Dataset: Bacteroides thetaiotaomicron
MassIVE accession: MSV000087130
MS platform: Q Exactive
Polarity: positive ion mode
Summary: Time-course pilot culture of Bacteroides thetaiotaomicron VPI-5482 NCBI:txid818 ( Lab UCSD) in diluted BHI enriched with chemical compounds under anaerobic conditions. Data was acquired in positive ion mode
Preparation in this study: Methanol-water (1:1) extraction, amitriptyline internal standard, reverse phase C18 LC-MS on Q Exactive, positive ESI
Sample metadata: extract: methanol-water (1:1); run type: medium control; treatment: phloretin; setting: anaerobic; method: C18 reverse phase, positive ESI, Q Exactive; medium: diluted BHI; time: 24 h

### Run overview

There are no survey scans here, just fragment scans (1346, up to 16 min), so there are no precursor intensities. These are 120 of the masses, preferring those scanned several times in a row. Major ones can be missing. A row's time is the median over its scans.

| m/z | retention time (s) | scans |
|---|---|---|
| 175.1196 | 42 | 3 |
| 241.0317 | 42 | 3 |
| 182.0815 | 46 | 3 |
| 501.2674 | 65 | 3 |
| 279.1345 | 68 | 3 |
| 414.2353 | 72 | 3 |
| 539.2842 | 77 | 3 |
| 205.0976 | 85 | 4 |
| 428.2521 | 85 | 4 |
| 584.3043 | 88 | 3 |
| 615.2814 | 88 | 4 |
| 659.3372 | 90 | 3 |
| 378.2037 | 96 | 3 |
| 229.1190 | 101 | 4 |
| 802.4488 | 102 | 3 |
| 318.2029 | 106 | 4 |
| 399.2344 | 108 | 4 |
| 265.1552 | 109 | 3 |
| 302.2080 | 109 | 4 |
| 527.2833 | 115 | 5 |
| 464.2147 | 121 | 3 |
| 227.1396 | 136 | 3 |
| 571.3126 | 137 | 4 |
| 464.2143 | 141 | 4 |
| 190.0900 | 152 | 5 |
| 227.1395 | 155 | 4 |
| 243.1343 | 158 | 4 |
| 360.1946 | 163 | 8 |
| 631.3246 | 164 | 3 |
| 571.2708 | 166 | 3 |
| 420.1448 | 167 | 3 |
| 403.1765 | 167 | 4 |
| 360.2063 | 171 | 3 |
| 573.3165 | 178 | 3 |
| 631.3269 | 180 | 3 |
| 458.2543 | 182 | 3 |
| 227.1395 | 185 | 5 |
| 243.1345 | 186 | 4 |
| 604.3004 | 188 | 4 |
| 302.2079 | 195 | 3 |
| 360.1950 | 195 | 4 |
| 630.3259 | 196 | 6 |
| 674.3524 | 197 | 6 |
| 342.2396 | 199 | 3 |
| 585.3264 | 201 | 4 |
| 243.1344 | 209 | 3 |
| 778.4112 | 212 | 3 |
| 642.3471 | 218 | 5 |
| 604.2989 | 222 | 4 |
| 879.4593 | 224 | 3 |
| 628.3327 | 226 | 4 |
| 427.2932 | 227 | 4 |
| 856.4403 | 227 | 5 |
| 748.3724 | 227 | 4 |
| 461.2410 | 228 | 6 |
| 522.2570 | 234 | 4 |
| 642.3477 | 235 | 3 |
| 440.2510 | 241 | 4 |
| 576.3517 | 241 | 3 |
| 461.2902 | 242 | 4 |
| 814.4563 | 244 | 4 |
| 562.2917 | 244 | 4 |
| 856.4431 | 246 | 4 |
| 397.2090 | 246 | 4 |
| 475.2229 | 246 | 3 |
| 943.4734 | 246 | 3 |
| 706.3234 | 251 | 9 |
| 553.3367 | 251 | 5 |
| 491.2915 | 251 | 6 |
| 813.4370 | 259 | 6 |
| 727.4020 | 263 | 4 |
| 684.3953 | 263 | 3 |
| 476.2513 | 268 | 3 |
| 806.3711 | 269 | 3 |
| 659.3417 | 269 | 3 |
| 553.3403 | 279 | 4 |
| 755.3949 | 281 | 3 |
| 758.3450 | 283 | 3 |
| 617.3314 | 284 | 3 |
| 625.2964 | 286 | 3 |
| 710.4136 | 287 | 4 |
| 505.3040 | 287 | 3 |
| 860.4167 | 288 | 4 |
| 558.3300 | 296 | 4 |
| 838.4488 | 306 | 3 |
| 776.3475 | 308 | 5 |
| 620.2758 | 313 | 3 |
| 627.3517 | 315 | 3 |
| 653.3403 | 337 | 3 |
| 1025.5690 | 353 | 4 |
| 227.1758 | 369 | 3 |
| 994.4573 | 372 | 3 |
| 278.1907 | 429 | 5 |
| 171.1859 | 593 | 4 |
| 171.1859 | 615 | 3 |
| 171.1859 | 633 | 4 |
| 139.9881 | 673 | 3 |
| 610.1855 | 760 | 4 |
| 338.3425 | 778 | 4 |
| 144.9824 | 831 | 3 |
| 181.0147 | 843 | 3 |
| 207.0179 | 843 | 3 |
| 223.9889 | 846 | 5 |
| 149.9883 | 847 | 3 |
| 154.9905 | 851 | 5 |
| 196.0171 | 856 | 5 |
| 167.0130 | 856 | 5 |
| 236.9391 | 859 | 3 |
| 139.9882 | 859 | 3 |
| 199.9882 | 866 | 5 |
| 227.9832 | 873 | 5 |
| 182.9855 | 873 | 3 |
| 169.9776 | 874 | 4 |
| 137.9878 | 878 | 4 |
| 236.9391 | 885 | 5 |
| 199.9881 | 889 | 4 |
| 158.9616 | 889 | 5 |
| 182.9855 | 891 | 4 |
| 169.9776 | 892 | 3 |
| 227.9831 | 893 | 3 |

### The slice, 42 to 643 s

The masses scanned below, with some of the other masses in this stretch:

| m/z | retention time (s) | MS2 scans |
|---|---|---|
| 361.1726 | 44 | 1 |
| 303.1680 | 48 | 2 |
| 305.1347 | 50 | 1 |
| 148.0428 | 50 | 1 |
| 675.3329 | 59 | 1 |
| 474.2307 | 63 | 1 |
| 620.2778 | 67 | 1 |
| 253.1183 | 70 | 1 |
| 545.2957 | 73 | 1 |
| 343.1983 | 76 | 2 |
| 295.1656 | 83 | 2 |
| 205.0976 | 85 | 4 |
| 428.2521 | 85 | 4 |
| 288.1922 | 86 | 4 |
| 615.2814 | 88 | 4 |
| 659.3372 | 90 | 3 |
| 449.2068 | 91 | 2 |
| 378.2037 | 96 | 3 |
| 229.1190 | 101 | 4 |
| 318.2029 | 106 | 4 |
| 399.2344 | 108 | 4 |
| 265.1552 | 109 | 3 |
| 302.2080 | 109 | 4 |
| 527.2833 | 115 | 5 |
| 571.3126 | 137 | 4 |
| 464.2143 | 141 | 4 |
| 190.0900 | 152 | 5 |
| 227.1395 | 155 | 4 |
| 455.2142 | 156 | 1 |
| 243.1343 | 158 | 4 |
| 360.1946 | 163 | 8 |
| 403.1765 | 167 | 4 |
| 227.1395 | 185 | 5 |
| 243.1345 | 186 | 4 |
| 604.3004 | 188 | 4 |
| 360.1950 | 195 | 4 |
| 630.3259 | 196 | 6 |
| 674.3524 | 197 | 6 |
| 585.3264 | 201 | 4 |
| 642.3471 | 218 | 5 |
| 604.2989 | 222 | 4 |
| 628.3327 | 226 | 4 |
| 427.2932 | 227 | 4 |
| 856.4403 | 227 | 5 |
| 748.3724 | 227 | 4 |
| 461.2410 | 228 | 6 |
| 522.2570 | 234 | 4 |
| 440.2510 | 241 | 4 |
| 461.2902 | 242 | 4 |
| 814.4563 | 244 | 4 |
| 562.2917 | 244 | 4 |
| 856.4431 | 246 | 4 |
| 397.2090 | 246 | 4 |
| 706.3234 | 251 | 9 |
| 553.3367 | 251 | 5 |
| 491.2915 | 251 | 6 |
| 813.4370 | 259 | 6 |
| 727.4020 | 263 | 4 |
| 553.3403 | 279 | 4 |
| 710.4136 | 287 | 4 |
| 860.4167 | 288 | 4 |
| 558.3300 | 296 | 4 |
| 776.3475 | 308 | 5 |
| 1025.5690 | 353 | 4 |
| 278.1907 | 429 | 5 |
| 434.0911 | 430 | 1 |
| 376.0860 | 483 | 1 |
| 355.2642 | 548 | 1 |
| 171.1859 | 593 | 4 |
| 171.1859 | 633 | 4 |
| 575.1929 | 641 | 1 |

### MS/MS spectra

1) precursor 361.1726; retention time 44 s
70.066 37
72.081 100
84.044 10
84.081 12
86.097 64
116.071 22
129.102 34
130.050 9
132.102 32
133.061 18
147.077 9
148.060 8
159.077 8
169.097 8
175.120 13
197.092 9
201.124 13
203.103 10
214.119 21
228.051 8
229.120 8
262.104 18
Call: C14H25N4O7+; most likely C14H24N4O7 as [M+H]+. No structure assigned. Likely class: Polypeptides.
Ranked candidates for C14H24N4O7 [M+H]+:
Val-Asn-Glu, CC(C)C(N)C(=O)NC(CC(N)=O)C(=O)NC(CCC(=O)O)C(=O)O (0.45)
Val-Glu-Asn, CC(C)C(N)C(=O)NC(CCC(=O)O)C(=O)NC(CC(N)=O)C(=O)O (0.07)
none of these (0.48)
Fragment ions:
262.104: C9H16N3O6+ (C5H9NO lost)
228.051: C9H10NO6+
214.119: C9H16N3O3+
203.103: C8H15N2O4+
201.124: C9H17N2O3+
197.092: C9H13N2O3+
175.120: C6H15N4O2+
169.097: C8H13N2O2+
159.077: C6H11N2O3+
148.060: C5H10NO4+
147.077: C5H11N2O3+
133.061: C4H9N2O3+
132.102: C6H14NO2+
130.050: C5H8NO3+
129.102: C6H13N2O+
116.071: C5H10NO2+
86.097: C5H12N+
84.081: C5H10N+
84.044: C4H6NO+
72.081: C4H10N+
70.066: C4H8N+

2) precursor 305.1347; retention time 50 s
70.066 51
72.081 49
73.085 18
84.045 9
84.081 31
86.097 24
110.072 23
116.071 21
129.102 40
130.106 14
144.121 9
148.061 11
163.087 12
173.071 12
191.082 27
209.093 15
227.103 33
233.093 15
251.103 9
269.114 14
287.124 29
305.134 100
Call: Best ion formula, uncertain: C12H21N2O7+.
Ranked candidates for C12H20N2O7 [M+H]+:
Deoxyfructosazine, OCC(O)C(O)Cc1cnc(C(O)C(O)C(O)CO)cn1 (0.23)
OCC(O)C(O)Cc1cncc(C(O)C(O)C(O)CO)n1 (0.20)
none of these (0.57)
Fragment ions:
305.134: precursor
287.124: C12H19N2O6+ (H2O lost)
269.114: C12H17N2O5+ (2 H2O lost)
251.103: C12H15N2O4+ (3 H2O lost)
233.093: C12H13N2O3+
227.103: C10H15N2O4+ (C2H6O3 lost)
209.093: C10H13N2O3+
191.082: C10H11N2O2+
173.071: C10H9N2O+
163.087: C9H11N2O+
148.061: C5H10NO4+
129.102: C6H13N2O+
116.071: C5H10NO2+
86.097: C5H12N+
84.081: C5H10N+
84.045: C4H6NO+
72.081: C4H10N+
70.066: C4H8N+

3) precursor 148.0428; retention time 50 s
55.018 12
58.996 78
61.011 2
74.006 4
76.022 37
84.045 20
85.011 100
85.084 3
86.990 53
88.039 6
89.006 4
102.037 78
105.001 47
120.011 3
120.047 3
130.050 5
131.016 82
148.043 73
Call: The ion is C5H10NO2S+.
Fragment ions:
148.043: precursor
131.016: C5H7O2S+ (NH3 lost)
105.001: C3H5O2S+ (C2H5N lost)
102.037: C4H8NS+ (CH2O2 lost)
89.006: C3H5OS+ (C2H5NO lost)
88.039: C3H6NO2+ (C2H4S lost)
86.990: C3H3OS+ (C2H7NO lost)
85.011: C4H5S+ (CH5NO2 lost)
84.045: C4H6NO+ (CH4OS lost)
76.022: C2H6NS+ (C3H4O2 lost)
74.006: C2H4NS+ (C3H6O2 lost)
58.996: C2H3S+ (C3H7NO2 lost)
55.018: C3H3O+ (C2H7NOS lost)

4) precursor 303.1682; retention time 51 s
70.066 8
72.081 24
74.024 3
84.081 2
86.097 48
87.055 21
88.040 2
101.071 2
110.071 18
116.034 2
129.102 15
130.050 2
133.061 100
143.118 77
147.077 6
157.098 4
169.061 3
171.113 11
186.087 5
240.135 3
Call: C12H23N4O5+; most likely C12H22N4O5 as [M+H]+. No structure assigned. Likely class: Polypeptides.
Fragment ions:
186.087: C7H12N3O3+
171.113: C8H15N2O2+
147.077: C5H11N2O3+
143.118: C7H15N2O+
133.061: C4H9N2O3+
129.102: C6H13N2O+
110.071: C5H8N3+
87.055: C3H7N2O+
86.097: C5H12N+
72.081: C4H10N+
70.066: C4H8N+

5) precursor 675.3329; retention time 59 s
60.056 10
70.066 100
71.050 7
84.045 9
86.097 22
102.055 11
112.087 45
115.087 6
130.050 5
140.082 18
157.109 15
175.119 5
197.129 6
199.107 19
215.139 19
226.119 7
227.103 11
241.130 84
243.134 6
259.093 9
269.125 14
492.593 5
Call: C27H47N8O12+; most likely C27H46N8O12 as [M+H]+. No structure assigned. Likely class: Polypeptides.
Fragment ions:
269.125: C11H17N4O4+
259.093: C10H15N2O6+
241.130: C10H17N4O3+
227.103: C10H15N2O4+
226.119: C10H16N3O3+
215.139: C10H19N2O3+
199.107: C9H15N2O3+
197.129: C10H17N2O2+
175.119: C6H15N4O2+
157.109: C6H13N4O+
140.082: C6H10N3O+
130.050: C5H8NO3+
115.087: C5H11N2O+
112.087: C5H10N3+
102.055: C4H8NO2+
86.097: C5H12N+
84.045: C4H6NO+
71.050: C4H7O+
70.066: C4H8N+

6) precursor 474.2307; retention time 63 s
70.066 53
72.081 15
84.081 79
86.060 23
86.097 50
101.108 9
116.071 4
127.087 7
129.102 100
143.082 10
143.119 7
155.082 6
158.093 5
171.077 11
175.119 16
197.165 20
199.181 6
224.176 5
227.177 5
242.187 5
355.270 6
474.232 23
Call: C18H32N7O8+; most likely C18H31N7O8 as [M+H]+. No structure assigned. Likely class: Polypeptides.
Fragment ions:
474.232: precursor
242.187: C12H24N3O2+
224.176: C12H22N3O+
199.181: C11H23N2O+
197.165: C11H21N2O+
175.119: C6H15N4O2+
171.077: C7H11N2O3+
158.093: C6H12N3O2+
155.082: C7H11N2O2+
143.119: C7H15N2O+
143.082: C6H11N2O2+
129.102: C6H13N2O+
127.087: C6H11N2O+
116.071: C5H10NO2+
101.108: C5H13N2+
86.097: C5H12N+
86.060: C4H8NO+
84.081: C5H10N+
72.081: C4H10N+
70.066: C4H8N+

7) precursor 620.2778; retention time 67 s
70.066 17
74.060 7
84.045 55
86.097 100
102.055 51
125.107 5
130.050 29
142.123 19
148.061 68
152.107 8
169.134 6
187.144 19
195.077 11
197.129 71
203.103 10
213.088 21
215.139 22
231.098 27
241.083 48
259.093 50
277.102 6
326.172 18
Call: C25H42N5O13+; most likely C25H41N5O13 as [M+H]+. No structure assigned. Likely class: Polypeptides.
Ranked candidates for C25H41N5O13 [M+H]+:
CC(C)CC(N)C(=O)NC(C(=O)NC(CCC(=O)O)C(=O)NC(CCC(=O)O)C(=O)NC(CCC(=O)O)C(=O)O)C(C)O (in silico) (0.09)
CCC(C)C(N)C(=O)NC(C(=O)NC(CCC(=O)O)C(=O)NC(CCC(=O)O)C(=O)NC(CCC(=O)O)C(=O)O)C(C)O (in silico) (0.04)
none of these (0.87)
Fragment ions:
326.172: C15H24N3O5+
277.102: C22H13+
259.093: C10H15N2O6+
241.083: C10H13N2O5+
231.098: C9H15N2O5+
215.139: C10H19N2O3+
213.088: C9H13N2O4+
203.103: C8H15N2O4+
197.129: C10H17N2O2+
195.077: C9H11N2O3+
187.144: C9H19N2O2+
169.134: C9H17N2O+
152.107: C9H14NO+
148.061: C5H10NO4+
142.123: C8H16NO+
130.050: C5H8NO3+
125.107: C7H13N2+
102.055: C4H8NO2+
86.097: C5H12N+
84.045: C4H6NO+
74.060: C3H8NO+
70.066: C4H8N+

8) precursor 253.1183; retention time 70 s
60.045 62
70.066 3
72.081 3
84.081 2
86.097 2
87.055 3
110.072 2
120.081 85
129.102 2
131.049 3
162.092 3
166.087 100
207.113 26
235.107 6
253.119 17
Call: C12H16N2O4, seen as [M+H]+. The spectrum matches Ser-phe, C(=O)(O)C(Cc1ccccc1)NC(=O)C(N)CO (MSI level 2). Stereochemistry is not determined.
Fragment ions:
253.119: precursor
207.113: C11H15N2O2+ (CH2O2 lost)
166.087: C9H12NO2+ from *NC(Cc1ccccc1)C(=O)O
162.092: C10H12NO+ (C2H5NO3 lost)
131.049: C9H7O+
129.102: C6H13N2O+
120.081: C8H10N+ phenylalanine immonium
87.055: C3H7N2O+
86.097: C5H12N+
84.081: C5H10N+
72.081: C4H10N+
70.066: C4H8N+
60.045: C2H6NO+

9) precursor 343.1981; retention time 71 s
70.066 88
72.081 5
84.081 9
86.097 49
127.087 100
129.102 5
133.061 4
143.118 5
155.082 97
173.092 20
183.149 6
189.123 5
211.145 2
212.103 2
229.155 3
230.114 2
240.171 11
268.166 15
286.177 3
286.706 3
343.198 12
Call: C15H27N4O5+; most likely C15H26N4O5 as [M+H]+. No structure assigned. Likely class: Polypeptides.
Fragment ions:
343.198: precursor
268.166: C13H22N3O3+ (C2H5NO2 lost)
240.171: C12H22N3O2+
189.123: C8H17N2O3+
183.149: C10H19N2O+
173.092: C7H13N2O3+
155.082: C7H11N2O2+
143.118: C7H15N2O+
129.102: C6H13N2O+
127.087: C6H11N2O+
86.097: C5H12N+
84.081: C5H10N+
72.081: C4H10N+
70.066: C4H8N+

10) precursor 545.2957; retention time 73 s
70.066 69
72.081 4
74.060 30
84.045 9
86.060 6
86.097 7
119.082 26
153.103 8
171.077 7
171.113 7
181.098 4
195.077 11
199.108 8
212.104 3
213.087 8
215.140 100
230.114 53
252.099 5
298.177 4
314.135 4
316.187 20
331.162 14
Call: C23H41N6O9+; most likely C23H40N6O9 as [M+H]+. No structure assigned. Likely class: Polypeptides.
Fragment ions:
331.162: C13H23N4O6+
316.187: C14H26N3O5+
252.099: C11H14N3O4+
230.114: C9H16N3O4+
215.140: C10H19N2O3+
213.087: C9H13N2O4+
199.108: C9H15N2O3+
195.077: C9H11N2O3+
181.098: C9H13N2O2+
171.113: C8H15N2O2+
171.077: C7H11N2O3+
153.103: C8H13N2O+
119.082: C4H11N2O2+
86.097: C5H12N+
86.060: C4H8NO+
84.045: C4H6NO+
74.060: C3H8NO+
70.066: C4H8N+

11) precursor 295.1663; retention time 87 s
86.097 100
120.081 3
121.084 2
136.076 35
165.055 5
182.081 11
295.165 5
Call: [M+H]+ of C15H22N2O4; a weak lead is H-Leu-Tyr-OH, CC(C)CC(N)C(=O)NC(Cc1ccc(O)cc1)C(=O)O or something close to it.
Fragment ions:
295.165: precursor
182.081: C9H12NO3+
165.055: C9H9O3+
136.076: C8H10NO+
86.097: C5H12N+

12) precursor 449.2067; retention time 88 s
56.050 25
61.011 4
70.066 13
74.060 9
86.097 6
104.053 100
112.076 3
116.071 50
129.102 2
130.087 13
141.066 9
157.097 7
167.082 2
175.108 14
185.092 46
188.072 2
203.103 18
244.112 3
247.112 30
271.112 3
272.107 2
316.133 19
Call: [M+H]+ of C18H32N4O7S; a weak lead is CSCCC(NC(=O)C(NC(=O)C(N)C(C)O)C(C)O)C(=O)N1CCCC1C(=O)O or something close to it. Likely class: Carboxylic acids and derivatives.
Fragment ions:
316.133: C13H22N3O4S+
247.112: C10H19N2O3S+
203.103: C8H15N2O4+
185.092: C8H13N2O3+
175.108: C7H15N2O3+
157.097: C7H13N2O2+
141.066: C6H9N2O2+
130.087: C6H12NO2+
116.071: C5H10NO2+
104.053: C4H10NS+
86.097: C5H12N+
74.060: C3H8NO+
70.066: C4H8N+
61.011: C2H5S+
56.050: C3H6N+

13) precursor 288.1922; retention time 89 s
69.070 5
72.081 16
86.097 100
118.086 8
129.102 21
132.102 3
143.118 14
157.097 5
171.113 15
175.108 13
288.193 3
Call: [M+H]+ of C13H25N3O4; a weak lead is Ile-Gly-Val, CCC(C)C(N)C(=O)NCC(=O)NC(C(=O)O)C(C)C or something close to it. Likely class: Polypeptides.
Fragment ions:
288.193: precursor
175.108: C7H15N2O3+
171.113: C8H15N2O2+
157.097: C7H13N2O2+
143.118: C7H15N2O+
129.102: C6H13N2O+
118.086: C5H12NO2+
86.097: C5H12N+
72.081: C4H10N+
69.070: C5H9+

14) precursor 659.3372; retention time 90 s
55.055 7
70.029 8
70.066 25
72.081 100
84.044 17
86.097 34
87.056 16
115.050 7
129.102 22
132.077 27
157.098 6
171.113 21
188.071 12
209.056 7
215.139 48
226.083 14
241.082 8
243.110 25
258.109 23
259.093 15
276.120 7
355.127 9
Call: Best ion formula, uncertain: C27H47N8O11+.
Fragment ions:
355.127: C15H15N8O3+
276.120: C10H18N3O6+
259.093: C10H15N2O6+
258.109: C10H16N3O5+
241.082: C10H13N2O5+
215.139: C10H19N2O3+
209.056: C9H9N2O4+
188.071: C11H10NO2+
171.113: C8H15N2O2+
157.098: C7H13N2O2+
132.077: C4H10N3O2+
129.102: C6H13N2O+
115.050: C4H7N2O2+
87.056: C3H7N2O+
86.097: C5H12N+
84.044: C4H6NO+
72.081: C4H10N+
70.066: C4H8N+
70.029: C3H4NO+
55.055: C4H7+

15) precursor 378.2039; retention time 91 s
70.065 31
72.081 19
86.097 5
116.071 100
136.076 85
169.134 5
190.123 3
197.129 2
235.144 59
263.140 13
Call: C19H28N3O5+; most likely C19H27N3O5 as [M+H]+. No structure assigned. Likely class: Carboxylic acids and derivatives.
Ranked candidates for C19H27N3O5 [M+H]+:
Val-Tyr-Pro, CC(C)C(N)C(=O)NC(Cc1ccc(O)cc1)C(=O)N1CCCC1C(=O)O (0.27)
Tyr-Val-Pro, CC(C)C(NC(=O)C(N)Cc1ccc(O)cc1)C(=O)N1CCCC1C(=O)O (0.20)
none of these (0.53)
Fragment ions:
263.140: C14H19N2O3+
235.144: C13H19N2O2+
169.134: C9H17N2O+
136.076: C8H10NO+
116.071: C5H10NO2+
86.097: C5H12N+
72.081: C4H10N+
70.065: C4H8N+

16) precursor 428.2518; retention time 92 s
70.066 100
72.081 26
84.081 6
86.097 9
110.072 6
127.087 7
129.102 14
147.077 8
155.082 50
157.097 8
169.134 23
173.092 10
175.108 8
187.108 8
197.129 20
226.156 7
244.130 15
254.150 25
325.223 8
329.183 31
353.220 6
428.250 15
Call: [M+H]+ of C19H33N5O6; a weak lead is CC(C)C(N)C(=O)N1CCCC1C(=O)NCC(=O)NC(C(=O)NCC(=O)O)C(C)C or something close to it. Likely class: Polypeptides. A better scan would help confirm this.
Fragment ions:
428.250: precursor
329.183: C14H25N4O5+ (C5H9NO lost)
325.223: C16H29N4O3+
254.150: C12H20N3O3+
244.130: C10H18N3O4+
226.156: C11H20N3O2+
197.129: C10H17N2O2+
187.108: C8H15N2O3+
175.108: C7H15N2O3+
173.092: C7H13N2O3+
169.134: C9H17N2O+
157.097: C7H13N2O2+
155.082: C7H11N2O2+
147.077: C5H11N2O3+
129.102: C6H13N2O+
127.087: C6H11N2O+
110.072: C5H8N3+
86.097: C5H12N+
84.081: C5H10N+
72.081: C4H10N+
70.066: C4H8N+

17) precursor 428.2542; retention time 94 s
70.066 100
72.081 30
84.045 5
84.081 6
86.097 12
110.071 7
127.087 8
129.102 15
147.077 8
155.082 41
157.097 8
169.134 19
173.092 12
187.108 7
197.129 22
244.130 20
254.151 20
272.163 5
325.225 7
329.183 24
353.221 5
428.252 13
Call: Fragments with one fitting formula: 173.092 C7H13N2O3+, 169.134 C9H17N2O+, 157.097 C7H13N2O2+, 155.082 C7H11N2O2+, 147.077 C5H11N2O3+, 129.102 C6H13N2O+, 127.087 C6H11N2O+, 110.071 C5H8N3+, 86.097 C5H12N+, 84.081 C5H10N+, 84.045 C4H6NO+, 72.081 C4H10N+, 70.066 C4H8N+. Commonly read as 70.066 (proline immonium), though other structures fit.

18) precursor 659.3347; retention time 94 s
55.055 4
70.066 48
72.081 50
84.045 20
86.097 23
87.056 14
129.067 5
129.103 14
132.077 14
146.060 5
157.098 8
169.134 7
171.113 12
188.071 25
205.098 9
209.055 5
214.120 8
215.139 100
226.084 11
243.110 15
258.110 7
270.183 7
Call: Best ion formula, uncertain: C27H47N8O11+. A better scan would help confirm this.
Fragment ions:
258.110: C11H12N7O+
215.139: C10H19N2O3+
209.055: C9H9N2O4+
205.098: C11H13N2O2+
188.071: C11H10NO2+
171.113: C8H15N2O2+
169.134: C9H17N2O+
157.098: C7H13N2O2+
146.060: C9H8NO+
132.077: C4H10N3O2+
129.103: C6H13N2O+
129.067: C5H9N2O2+
87.056: C3H7N2O+
86.097: C5H12N+
84.045: C4H6NO+
72.081: C4H10N+
70.066: C4H8N+
55.055: C4H7+

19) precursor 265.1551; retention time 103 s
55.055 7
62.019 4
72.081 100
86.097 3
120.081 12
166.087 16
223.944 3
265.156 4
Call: Neutral formula C14H20N2O3 ([M+H]+); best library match Valylphenylalanine, SMILES CC(C)C(N)C(=O)NC(Cc1ccccc1)C(=O)O.
Fragment ions:
265.156: precursor
166.087: C9H12NO2+ from *NC(Cc1ccccc1)C(=O)O
120.081: C8H10N+ phenylalanine immonium
72.081: C4H10N+ valine immonium
55.055: C4H7+

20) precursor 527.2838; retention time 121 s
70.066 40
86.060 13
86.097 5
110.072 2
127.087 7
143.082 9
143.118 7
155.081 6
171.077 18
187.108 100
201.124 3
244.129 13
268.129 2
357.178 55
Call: C23H39N6O8+; most likely C23H38N6O8 as [M+H]+. No structure assigned.
Ranked candidates for C23H38N6O8 [M+H]+:
CC(C)CC(NC(=O)CN)C(=O)N1CC(O)CC1C(=O)NCC(=O)N1CCCC1C(=O)NC(C)C(=O)O (in silico) (0.08)
CCC(C)C(NC(=O)CN)C(=O)N1CC(O)CC1C(=O)NCC(=O)N1CCCC1C(=O)NC(C)C(=O)O (in silico) (0.04)
none of these (0.88)
Fragment ions:
357.178: C15H25N4O6+
244.129: C10H18N3O4+
187.108: C8H15N2O3+
171.077: C7H11N2O3+
155.081: C7H11N2O2+
143.118: C7H15N2O+
143.082: C6H11N2O2+
127.087: C6H11N2O+
86.097: C5H12N+
86.060: C4H8NO+
70.066: C4H8N+

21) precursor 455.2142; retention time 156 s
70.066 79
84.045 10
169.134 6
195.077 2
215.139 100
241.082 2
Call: The ion is C20H31N4O8+.
Fragment ions:
215.139: C10H19N2O3+
169.134: C9H17N2O+
84.045: C4H6NO+
70.066: C4H8N+

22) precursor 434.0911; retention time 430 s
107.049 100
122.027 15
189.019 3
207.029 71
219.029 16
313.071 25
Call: Best ion formula, uncertain: C20H20NO8S+.
Fragment ions:
313.071: C17H13O6+
219.029: C11H7O5+
207.029: C10H7O5+
122.027: C3H8NO2S+
107.049: C7H7O+

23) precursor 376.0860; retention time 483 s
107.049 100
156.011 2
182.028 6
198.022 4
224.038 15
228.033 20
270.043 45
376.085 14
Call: Formula only (level 4): C18H17NO6S, [M+H]+.
Fragment ions:
376.085: precursor
270.043: C11H12NO5S+
228.033: C9H10NO4S+
224.038: C10H10NO3S+
198.022: C8H8NO3S+
182.028: C8H8NO2S+
107.049: C7H7O+

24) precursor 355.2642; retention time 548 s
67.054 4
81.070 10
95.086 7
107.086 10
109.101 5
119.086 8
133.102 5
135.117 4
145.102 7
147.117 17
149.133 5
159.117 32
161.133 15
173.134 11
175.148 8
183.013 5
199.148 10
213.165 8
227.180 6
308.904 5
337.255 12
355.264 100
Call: The ion is C24H35O2+. Likely class: Steroids and steroid derivatives.
Fragment ions:
355.264: precursor
337.255: C24H33O+ (H2O lost)
227.180: C17H23+
213.165: C16H21+
199.148: C15H19+
175.148: C13H19+
173.134: C13H17+
161.133: C12H17+
159.117: C12H15+
149.133: C11H17+
147.117: C11H15+
145.102: C11H13+
135.117: C10H15+
133.102: C10H13+
119.086: C9H11+
109.101: C8H13+
107.086: C8H11+
95.086: C7H11+
81.070: C6H9+
67.054: C5H7+

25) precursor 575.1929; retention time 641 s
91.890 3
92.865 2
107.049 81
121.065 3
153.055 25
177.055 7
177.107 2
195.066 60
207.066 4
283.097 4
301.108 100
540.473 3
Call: The ion is C32H31O10+. Likely class: Diarylheptanoids.
Fragment ions:
301.108: C17H17O5+
207.066: C11H11O4+
195.066: C10H11O4+
177.055: C10H9O3+
153.055: C8H9O3+
107.049: C7H7O+

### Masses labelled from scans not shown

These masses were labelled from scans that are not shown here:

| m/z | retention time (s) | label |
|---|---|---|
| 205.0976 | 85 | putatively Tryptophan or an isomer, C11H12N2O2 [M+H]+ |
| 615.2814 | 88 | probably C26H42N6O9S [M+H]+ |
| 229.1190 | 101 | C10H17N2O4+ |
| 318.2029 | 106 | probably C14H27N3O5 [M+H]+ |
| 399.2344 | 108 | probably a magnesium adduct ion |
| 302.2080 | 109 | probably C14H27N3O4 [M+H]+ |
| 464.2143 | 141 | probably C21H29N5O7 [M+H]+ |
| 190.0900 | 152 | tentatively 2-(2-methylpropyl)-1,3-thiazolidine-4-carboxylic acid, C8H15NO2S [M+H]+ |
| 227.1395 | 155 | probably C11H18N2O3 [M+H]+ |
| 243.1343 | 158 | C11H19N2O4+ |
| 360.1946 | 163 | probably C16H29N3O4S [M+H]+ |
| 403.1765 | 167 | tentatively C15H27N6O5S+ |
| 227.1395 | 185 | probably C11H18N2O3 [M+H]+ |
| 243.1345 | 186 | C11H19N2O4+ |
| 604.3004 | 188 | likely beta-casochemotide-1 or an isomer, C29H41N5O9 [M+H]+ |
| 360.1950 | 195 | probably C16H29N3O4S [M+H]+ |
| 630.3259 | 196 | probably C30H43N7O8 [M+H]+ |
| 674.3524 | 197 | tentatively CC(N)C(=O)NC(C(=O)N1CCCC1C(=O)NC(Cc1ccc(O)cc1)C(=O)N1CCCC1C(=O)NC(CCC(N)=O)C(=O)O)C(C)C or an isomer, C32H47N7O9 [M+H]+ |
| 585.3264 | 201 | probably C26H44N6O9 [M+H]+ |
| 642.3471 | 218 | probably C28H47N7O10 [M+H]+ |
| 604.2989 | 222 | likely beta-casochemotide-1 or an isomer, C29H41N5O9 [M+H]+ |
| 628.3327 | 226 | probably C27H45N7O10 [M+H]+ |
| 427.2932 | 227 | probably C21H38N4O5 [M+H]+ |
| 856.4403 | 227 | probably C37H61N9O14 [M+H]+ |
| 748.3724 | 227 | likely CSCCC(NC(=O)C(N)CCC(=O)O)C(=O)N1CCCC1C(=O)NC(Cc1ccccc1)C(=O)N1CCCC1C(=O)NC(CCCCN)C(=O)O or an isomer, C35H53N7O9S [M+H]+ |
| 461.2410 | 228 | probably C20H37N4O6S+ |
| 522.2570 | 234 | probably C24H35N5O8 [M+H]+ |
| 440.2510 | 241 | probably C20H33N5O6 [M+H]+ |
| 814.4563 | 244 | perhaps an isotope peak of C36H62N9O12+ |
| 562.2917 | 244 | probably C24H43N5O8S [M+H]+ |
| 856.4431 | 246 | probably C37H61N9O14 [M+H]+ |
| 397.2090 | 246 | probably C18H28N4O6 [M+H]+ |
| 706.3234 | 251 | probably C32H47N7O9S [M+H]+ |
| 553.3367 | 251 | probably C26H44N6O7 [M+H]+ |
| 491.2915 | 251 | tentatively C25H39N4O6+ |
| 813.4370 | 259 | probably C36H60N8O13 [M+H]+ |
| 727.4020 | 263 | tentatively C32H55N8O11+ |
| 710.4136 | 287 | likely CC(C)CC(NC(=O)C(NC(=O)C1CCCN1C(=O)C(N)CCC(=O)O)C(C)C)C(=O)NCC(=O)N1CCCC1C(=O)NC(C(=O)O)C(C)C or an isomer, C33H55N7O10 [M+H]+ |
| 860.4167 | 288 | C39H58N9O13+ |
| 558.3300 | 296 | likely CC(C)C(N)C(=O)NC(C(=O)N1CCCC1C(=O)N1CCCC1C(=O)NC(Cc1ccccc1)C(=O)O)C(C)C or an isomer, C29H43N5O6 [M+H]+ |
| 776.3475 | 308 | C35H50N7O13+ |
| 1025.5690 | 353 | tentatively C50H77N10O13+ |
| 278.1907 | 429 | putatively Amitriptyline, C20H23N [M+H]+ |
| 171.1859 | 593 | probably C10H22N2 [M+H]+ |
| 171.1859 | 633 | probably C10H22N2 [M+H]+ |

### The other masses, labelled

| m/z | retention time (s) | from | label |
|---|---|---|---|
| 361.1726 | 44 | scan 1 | probably C14H24N4O7 [M+H]+ |
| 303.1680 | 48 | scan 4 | probably C12H22N4O5 [M+H]+ |
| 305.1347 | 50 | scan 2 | tentatively C12H21N2O7+ |
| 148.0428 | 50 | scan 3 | C5H10NO2S+ |
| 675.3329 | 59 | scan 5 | probably C27H46N8O12 [M+H]+ |
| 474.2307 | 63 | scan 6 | probably C18H31N7O8 [M+H]+ |
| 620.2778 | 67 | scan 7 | probably C25H41N5O13 [M+H]+ |
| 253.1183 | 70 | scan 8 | putatively Ser-phe, C12H16N2O4 [M+H]+ |
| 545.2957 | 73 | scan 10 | probably C23H40N6O9 [M+H]+ |
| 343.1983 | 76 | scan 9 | probably C15H26N4O5 [M+H]+ |
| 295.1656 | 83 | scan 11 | tentatively H-Leu-Tyr-OH or an isomer, C15H22N2O4 [M+H]+ |
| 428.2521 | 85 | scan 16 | tentatively CC(C)C(N)C(=O)N1CCCC1C(=O)NCC(=O)NC(C(=O)NCC(=O)O)C(C)C or an isomer, C19H33N5O6 [M+H]+ |
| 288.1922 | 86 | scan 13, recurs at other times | tentatively Ile-Gly-Val or an isomer, C13H25N3O4 [M+H]+ (perhaps background, or a peak's tail) |
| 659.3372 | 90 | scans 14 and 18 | tentatively C27H47N8O11+ |
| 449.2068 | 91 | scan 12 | tentatively CSCCC(NC(=O)C(NC(=O)C(N)C(C)O)C(C)O)C(=O)N1CCCC1C(=O)O or an isomer, C18H32N4O7S [M+H]+ |
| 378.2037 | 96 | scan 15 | probably C19H27N3O5 [M+H]+ |
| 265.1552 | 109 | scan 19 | putatively Valylphenylalanine, C14H20N2O3 [M+H]+ |
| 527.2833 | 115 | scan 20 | probably C23H38N6O8 [M+H]+ |
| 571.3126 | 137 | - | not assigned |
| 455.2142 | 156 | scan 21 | C20H31N4O8+ |
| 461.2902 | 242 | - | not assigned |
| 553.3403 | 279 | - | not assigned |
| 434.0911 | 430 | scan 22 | tentatively C20H20NO8S+ |
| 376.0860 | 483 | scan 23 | probably C18H17NO6S [M+H]+ |
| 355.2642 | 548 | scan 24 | C24H35O2+ |
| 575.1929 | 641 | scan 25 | C32H31O10+ |